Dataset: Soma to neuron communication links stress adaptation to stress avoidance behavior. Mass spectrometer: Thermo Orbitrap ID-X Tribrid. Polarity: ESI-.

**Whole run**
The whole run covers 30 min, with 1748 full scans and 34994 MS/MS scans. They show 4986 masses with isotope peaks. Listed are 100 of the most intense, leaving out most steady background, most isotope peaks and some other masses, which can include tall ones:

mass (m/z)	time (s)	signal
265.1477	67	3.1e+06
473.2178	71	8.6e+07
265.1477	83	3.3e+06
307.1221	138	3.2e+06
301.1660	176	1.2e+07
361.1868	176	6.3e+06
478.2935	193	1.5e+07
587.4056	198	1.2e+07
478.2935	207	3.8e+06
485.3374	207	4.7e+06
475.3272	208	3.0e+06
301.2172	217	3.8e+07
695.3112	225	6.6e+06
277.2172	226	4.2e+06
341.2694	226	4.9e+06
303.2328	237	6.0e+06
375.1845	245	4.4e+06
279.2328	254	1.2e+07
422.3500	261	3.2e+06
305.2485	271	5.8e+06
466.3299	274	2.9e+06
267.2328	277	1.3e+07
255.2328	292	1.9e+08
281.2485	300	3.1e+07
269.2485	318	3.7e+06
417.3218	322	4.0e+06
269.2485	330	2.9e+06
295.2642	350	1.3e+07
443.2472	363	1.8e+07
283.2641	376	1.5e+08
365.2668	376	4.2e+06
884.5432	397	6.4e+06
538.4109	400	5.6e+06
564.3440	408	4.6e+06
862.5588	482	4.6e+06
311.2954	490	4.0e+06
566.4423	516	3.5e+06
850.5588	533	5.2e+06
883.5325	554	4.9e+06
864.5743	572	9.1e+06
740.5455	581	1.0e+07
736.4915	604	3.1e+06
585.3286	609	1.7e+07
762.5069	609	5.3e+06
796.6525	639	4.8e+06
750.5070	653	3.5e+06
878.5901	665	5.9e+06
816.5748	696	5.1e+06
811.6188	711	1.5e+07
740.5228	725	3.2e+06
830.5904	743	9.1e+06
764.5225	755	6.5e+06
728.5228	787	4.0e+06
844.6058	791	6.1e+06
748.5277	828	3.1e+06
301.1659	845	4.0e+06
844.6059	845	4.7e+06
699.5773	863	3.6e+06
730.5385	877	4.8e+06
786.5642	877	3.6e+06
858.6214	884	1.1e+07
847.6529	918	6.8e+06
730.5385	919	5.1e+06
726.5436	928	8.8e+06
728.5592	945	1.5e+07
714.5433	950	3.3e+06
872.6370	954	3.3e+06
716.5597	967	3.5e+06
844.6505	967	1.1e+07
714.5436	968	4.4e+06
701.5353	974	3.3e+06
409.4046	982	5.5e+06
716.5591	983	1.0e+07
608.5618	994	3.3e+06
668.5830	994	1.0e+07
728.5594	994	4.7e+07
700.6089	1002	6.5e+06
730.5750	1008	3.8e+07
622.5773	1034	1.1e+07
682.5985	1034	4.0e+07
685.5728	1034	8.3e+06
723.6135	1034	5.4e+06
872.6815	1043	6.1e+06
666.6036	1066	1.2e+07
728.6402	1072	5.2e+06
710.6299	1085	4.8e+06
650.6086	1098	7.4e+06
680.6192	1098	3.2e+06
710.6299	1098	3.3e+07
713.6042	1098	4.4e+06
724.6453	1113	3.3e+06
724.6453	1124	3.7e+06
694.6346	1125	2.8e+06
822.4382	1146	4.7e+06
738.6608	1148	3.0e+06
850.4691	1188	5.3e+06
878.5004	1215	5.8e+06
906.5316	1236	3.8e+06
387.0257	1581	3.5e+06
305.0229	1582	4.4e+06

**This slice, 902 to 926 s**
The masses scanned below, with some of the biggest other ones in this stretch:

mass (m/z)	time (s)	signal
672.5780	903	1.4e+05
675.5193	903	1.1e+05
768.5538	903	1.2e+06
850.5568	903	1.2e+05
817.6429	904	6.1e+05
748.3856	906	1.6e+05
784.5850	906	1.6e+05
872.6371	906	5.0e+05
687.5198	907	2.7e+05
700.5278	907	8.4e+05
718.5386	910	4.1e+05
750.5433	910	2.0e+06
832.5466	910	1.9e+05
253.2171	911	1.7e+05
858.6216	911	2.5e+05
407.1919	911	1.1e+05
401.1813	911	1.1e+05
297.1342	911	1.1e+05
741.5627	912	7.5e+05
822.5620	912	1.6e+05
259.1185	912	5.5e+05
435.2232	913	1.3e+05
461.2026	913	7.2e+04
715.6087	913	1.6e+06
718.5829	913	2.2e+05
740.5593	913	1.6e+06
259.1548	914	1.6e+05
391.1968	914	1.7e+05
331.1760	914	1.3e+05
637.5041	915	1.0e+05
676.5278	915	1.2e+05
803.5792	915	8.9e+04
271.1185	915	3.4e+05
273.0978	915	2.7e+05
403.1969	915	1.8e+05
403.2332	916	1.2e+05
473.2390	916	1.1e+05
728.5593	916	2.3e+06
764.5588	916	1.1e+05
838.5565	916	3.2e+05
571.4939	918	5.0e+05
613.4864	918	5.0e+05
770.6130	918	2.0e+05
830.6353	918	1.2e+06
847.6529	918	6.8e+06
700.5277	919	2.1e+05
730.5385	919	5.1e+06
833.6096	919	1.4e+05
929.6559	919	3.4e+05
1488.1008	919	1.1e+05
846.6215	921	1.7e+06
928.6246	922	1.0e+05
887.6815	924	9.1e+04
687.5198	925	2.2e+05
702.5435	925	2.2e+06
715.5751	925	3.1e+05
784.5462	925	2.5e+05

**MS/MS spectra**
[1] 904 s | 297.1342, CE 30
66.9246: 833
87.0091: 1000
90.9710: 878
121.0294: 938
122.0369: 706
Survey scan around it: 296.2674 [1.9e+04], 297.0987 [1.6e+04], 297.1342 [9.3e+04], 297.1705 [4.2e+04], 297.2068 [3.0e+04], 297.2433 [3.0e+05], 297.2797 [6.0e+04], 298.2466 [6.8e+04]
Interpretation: Tentative composition C15H21O6-. This ion alone may not settle the call. Confidence 0.88. The spectrum may be mixed.
Fragment ions: 122.0369 = C7H6O2-•; 121.0294 = C7H5O2-; 87.0091 = C3H3O3-

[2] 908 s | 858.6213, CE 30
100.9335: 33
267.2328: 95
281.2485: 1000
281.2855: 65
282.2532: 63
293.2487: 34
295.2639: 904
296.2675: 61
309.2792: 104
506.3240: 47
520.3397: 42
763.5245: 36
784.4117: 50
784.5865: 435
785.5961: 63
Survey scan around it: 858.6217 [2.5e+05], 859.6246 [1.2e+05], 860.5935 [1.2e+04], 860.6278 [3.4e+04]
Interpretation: phosphatidylcholine; PC 18:1_19:1; C45H86NO8P; [M+CH3COO]-.
Fragment ions: 784.5865 = C44H83NO8P-; 520.3397 = C26H51NO7P-; 506.3240 = C25H49NO7P-; 309.2792 = C20H37O2-; 295.2639 = C19H35O2-; 281.2855 = C19H37O-; 281.2485 = C18H33O2-; 267.2328 = C17H31O2-

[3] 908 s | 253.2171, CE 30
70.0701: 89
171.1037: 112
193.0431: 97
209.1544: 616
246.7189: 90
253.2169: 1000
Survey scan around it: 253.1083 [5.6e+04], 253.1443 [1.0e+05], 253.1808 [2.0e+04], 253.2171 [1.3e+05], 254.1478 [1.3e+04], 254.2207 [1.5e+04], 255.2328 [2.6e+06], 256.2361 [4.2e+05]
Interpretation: Ion formula C16H29O2-; adduct and structure open. May be an in-source fragment. Confidence 0.91.
Fragment ions: 253.2169 = C16H29O2- precursor; 209.1544 = C13H21O2-

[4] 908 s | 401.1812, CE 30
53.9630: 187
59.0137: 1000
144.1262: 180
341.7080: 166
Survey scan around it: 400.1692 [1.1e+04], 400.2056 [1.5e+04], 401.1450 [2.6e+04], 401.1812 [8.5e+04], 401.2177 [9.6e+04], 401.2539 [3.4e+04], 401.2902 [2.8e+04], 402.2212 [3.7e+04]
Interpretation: Tentative composition C19H29O9-. Confidence 0.52. The spectrum may be mixed.
Fragment ions: 59.0137 = C2H3O2-

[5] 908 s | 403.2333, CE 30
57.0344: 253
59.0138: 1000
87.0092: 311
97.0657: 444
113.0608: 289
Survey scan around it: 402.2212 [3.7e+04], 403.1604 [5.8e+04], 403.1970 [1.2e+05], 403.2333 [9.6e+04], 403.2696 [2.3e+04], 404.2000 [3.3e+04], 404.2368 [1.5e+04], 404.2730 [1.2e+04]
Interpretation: Ion formula C20H35O8-; adduct and structure open. Confidence 0.98.
Fragment ions: 113.0608 = C6H9O2-; 97.0657 = C6H9O-; 87.0092 = C3H3O3-; 59.0138 = C2H3O2-; 57.0344 = C3H5O-

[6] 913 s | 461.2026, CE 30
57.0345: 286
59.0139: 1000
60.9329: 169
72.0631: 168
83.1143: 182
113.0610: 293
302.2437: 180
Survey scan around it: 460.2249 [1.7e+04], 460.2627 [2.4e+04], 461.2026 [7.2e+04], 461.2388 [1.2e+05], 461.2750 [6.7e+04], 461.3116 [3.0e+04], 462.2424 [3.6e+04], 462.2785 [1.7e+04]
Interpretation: Ion formula C21H33O11-; adduct and structure open. Confidence 0.92.
Fragment ions: 113.0610 = C6H9O2-; 59.0139 = C2H3O2-; 57.0345 = C3H5O-

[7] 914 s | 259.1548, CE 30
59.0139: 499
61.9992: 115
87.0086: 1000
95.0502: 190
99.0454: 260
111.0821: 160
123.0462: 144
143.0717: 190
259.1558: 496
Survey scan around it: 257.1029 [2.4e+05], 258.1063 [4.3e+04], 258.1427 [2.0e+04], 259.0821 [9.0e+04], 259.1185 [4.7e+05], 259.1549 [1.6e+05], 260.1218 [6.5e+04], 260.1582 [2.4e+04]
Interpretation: Ion formula C13H23O5-; adduct and structure open. Confidence 1.00.
Fragment ions: 259.1558 = C13H23O5- precursor; 143.0717 = C7H11O3-; 111.0821 = C7H11O-; 99.0454 = C5H7O2-; 95.0502 = C6H7O-; 87.0086 = C3H3O3-; 59.0139 = C2H3O2-

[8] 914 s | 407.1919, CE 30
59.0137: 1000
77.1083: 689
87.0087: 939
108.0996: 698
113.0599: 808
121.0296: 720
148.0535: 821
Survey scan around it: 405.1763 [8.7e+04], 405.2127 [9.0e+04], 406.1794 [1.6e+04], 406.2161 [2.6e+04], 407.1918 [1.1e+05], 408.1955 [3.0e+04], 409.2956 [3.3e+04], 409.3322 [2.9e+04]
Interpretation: Ion formula C18H31O10-; adduct and structure open. This ion alone may not settle the call. Confidence 0.90.
Fragment ions: 148.0535 = C9H8O2-•; 121.0296 = C7H5O2-; 113.0599 = C6H9O2-; 87.0087 = C3H3O3-; 59.0137 = C2H3O2-

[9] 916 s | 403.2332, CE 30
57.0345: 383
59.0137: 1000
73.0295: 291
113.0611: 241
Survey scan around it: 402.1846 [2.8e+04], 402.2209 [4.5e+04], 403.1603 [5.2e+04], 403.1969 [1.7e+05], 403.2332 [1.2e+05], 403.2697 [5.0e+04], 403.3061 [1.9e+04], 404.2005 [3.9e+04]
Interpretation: Ion formula C20H35O8-; adduct and structure open. Confidence 0.99.
Fragment ions: 113.0611 = C6H9O2-; 73.0295 = C3H5O2-; 59.0137 = C2H3O2-; 57.0345 = C3H5O-

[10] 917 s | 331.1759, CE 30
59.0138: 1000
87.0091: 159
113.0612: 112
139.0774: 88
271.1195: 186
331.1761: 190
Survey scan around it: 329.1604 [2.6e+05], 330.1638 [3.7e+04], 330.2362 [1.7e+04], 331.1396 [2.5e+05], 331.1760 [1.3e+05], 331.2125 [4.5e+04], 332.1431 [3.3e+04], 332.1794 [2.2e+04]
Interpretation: Ion formula C16H27O7-; adduct and structure open. Confidence 0.98.
Fragment ions: 331.1761 = C16H27O7- precursor; 271.1195 = C13H19O6-; 139.0774 = C8H11O2-; 113.0612 = C6H9O2-; 87.0091 = C3H3O3-; 59.0138 = C2H3O2-

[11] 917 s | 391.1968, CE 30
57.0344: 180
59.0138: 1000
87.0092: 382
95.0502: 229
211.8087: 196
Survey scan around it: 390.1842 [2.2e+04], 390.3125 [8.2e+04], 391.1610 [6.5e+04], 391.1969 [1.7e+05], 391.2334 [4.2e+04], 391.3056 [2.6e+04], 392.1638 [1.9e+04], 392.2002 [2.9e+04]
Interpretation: Ion formula C18H31O9-; adduct and structure open. Confidence 0.96.
Fragment ions: 95.0502 = C6H7O-; 87.0092 = C3H3O3-; 59.0138 = C2H3O2-; 57.0344 = C3H5O-

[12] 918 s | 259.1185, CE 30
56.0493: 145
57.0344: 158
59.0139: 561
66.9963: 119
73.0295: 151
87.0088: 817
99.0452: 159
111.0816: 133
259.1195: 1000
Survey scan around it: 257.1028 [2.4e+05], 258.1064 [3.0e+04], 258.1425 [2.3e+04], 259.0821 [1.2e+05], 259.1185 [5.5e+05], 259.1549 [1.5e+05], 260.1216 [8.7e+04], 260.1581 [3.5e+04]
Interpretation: Ion formula C12H19O6-; adduct and structure open. Confidence 1.00.
Fragment ions: 259.1195 = C12H19O6- precursor; 111.0816 = C7H11O-; 99.0452 = C5H7O2-; 87.0088 = C3H3O3-; 73.0295 = C3H5O2-; 59.0139 = C2H3O2-; 57.0344 = C3H5O-

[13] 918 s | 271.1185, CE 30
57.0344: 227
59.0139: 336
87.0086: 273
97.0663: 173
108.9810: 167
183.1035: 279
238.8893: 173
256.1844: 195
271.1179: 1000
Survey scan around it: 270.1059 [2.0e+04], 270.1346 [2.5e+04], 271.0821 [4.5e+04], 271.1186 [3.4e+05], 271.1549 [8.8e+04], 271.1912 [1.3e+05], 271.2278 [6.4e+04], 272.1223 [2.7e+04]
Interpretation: Ion formula C13H19O6-; adduct and structure open. Confidence 0.98.
Fragment ions: 271.1179 = C13H19O6- precursor; 183.1035 = C10H15O3-; 97.0663 = C6H9O-; 87.0086 = C3H3O3-; 59.0139 = C2H3O2-; 57.0344 = C3H5O-

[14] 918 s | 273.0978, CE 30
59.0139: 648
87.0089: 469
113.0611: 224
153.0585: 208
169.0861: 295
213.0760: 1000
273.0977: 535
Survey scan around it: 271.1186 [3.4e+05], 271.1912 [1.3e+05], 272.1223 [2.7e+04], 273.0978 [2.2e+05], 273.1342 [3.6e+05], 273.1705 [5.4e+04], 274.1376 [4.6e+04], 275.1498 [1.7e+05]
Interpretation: Ion formula C12H17O7-; adduct and structure open. Confidence 0.99.
Fragment ions: 273.0977 = C12H17O7- precursor; 213.0760 = C10H13O5-; 169.0861 = C9H13O3-; 113.0611 = C6H9O2-; 87.0089 = C3H3O3-; 59.0139 = C2H3O2-

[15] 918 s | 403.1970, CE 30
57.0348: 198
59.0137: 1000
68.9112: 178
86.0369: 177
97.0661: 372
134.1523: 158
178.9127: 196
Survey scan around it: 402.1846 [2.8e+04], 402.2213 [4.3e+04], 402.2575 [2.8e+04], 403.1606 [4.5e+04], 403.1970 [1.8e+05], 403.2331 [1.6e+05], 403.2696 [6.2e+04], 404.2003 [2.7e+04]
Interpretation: Ion formula C19H31O9-; adduct and structure open. Confidence 1.00.
Fragment ions: 97.0661 = C6H9O-; 59.0137 = C2H3O2-; 57.0348 = C3H5O-

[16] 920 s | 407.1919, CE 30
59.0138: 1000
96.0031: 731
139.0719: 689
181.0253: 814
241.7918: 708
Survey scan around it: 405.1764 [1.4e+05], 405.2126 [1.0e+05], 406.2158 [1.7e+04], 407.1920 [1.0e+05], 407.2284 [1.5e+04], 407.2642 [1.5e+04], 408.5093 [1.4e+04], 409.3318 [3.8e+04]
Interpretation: Tentative composition C18H31O10-. Some main peaks are unassigned, so the spectrum may be mixed.

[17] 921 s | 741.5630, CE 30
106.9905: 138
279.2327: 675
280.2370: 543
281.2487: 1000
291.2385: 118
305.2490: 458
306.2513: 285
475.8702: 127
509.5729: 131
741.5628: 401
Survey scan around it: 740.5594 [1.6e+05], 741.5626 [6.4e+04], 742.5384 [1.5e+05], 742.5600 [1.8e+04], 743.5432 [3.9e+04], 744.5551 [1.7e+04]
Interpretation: Tentative composition C42H79NO7P-.

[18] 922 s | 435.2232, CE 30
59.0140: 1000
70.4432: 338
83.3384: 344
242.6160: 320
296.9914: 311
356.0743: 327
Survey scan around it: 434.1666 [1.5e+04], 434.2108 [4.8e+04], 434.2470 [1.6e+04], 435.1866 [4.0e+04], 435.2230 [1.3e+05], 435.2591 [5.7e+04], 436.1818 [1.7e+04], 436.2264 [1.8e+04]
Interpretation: Ion formula C20H35O10-; adduct and structure open. A better scan would help confirm this. Some main peaks are unassigned, so the spectrum may be mixed.

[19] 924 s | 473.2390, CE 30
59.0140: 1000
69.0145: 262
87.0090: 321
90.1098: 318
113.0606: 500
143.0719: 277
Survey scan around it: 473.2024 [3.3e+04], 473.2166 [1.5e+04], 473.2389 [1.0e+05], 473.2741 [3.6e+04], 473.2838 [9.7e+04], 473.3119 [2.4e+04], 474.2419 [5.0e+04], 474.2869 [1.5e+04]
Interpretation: Tentative composition C23H37O10-. A better scan would help confirm this. Confidence 0.84. The spectrum may be mixed.
Fragment ions: 143.0719 = C7H11O3-; 113.0606 = C6H9O2-; 87.0090 = C3H3O3-; 59.0140 = C2H3O2-

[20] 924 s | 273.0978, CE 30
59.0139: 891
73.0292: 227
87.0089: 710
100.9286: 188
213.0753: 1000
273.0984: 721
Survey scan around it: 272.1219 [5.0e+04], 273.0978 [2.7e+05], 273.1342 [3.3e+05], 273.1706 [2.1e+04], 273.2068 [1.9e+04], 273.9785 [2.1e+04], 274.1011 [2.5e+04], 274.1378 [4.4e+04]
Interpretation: Ion formula C12H17O7-; adduct and structure open. Confidence 0.99. The spectrum may be mixed.
Fragment ions: 273.0984 = C12H17O7- precursor; 87.0089 = C3H3O3-; 73.0292 = C3H5O2-; 59.0139 = C2H3O2-

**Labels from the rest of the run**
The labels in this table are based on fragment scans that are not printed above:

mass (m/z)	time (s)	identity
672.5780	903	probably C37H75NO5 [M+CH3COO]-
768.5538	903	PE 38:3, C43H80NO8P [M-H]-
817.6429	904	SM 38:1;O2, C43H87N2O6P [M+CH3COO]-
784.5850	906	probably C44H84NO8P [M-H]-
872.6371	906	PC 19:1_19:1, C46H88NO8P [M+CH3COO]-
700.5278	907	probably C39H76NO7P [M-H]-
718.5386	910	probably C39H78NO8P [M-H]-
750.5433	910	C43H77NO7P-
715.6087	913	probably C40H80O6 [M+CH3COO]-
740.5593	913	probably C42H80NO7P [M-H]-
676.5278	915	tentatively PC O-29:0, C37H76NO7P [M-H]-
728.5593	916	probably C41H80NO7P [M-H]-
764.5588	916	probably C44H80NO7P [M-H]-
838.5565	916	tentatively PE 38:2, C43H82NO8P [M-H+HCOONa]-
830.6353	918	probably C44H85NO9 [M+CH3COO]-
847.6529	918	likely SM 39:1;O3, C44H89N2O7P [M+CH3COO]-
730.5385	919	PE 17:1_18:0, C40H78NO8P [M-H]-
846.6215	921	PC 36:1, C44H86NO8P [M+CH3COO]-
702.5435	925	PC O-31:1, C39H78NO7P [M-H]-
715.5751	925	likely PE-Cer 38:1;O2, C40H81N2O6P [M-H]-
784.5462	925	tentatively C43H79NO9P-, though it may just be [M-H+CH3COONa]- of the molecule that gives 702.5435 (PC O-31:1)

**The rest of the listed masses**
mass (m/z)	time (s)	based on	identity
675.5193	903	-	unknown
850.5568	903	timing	probably [M-H+CH3COONa]- of the molecule that gives 768.5538 (PE 38:3)
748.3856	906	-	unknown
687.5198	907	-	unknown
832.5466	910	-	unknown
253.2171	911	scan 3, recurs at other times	C16H29O2- (perhaps background, or a peak's tail)
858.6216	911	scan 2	PC 18:1_19:1, C45H86NO8P [M+CH3COO]-
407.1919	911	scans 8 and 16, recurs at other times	probably C18H31O10- (perhaps background, or a peak's tail)
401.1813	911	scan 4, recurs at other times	tentatively C19H29O9- (the spectrum may be mixed) (perhaps background, or a peak's tail)
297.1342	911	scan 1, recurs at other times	tentatively C15H21O6- (the spectrum may be mixed) (perhaps background, or a peak's tail)
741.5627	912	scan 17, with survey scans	probably an isotope peak of 740.5593
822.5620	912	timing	probably [M-H+CH3COONa]- of the molecule that gives 740.5593 (C42H80NO7P)
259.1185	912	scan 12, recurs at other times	C12H19O6- (perhaps background, or a peak's tail)
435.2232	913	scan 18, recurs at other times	probably C20H35O10- (the spectrum may be mixed) (perhaps background, or a peak's tail)
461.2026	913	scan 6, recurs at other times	C21H33O11- (perhaps background, or a peak's tail)
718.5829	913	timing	probably [M+NO3]- of the molecule that gives 715.6087 (C40H80O6)
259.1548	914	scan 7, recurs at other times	C13H23O5- (perhaps background, or a peak's tail)
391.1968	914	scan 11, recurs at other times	C18H31O9- (perhaps background, or a peak's tail)
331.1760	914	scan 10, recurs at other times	C16H27O7- (perhaps background, or a peak's tail)
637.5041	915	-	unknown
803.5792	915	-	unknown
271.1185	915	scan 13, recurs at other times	C13H19O6- (perhaps background, or a peak's tail)
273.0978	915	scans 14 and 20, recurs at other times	C12H17O7- (perhaps background, or a peak's tail)
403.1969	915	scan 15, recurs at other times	C19H31O9- (perhaps background, or a peak's tail)
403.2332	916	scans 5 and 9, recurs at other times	C20H35O8- (perhaps background, or a peak's tail)
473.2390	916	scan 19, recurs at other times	tentatively C23H37O10- (the spectrum may be mixed) (perhaps background, or a peak's tail)
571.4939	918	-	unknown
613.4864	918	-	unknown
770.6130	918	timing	probably [M-H]- of the molecule that gives 830.6353 (C44H85NO9)
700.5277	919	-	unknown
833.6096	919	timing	probably [M+NO3]- of the molecule that gives 830.6353 (C44H85NO9)
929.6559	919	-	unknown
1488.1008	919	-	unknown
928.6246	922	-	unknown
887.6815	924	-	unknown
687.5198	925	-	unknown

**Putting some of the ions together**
- At 903 s, 2 masses probably come from one molecule, PE 38:3 (C43H80NO8P): 768.5538 [M-H]- and 850.5568 [M-H+CH3COONa]-.
- At 913 s, 2 masses probably come from one molecule, C42H80NO7P: 740.5593 [M-H]- and 822.5620 [M-H+CH3COONa]-.
- At 913 s, 2 masses probably come from one molecule, C40H80O6: 715.6087 [M+CH3COO]- and 718.5829 [M+NO3]-.
- At 918 s, 3 masses probably come from one molecule, C44H85NO9: 830.6353 [M+CH3COO]-, 770.6130 [M-H]- and 833.6096 [M+NO3]-.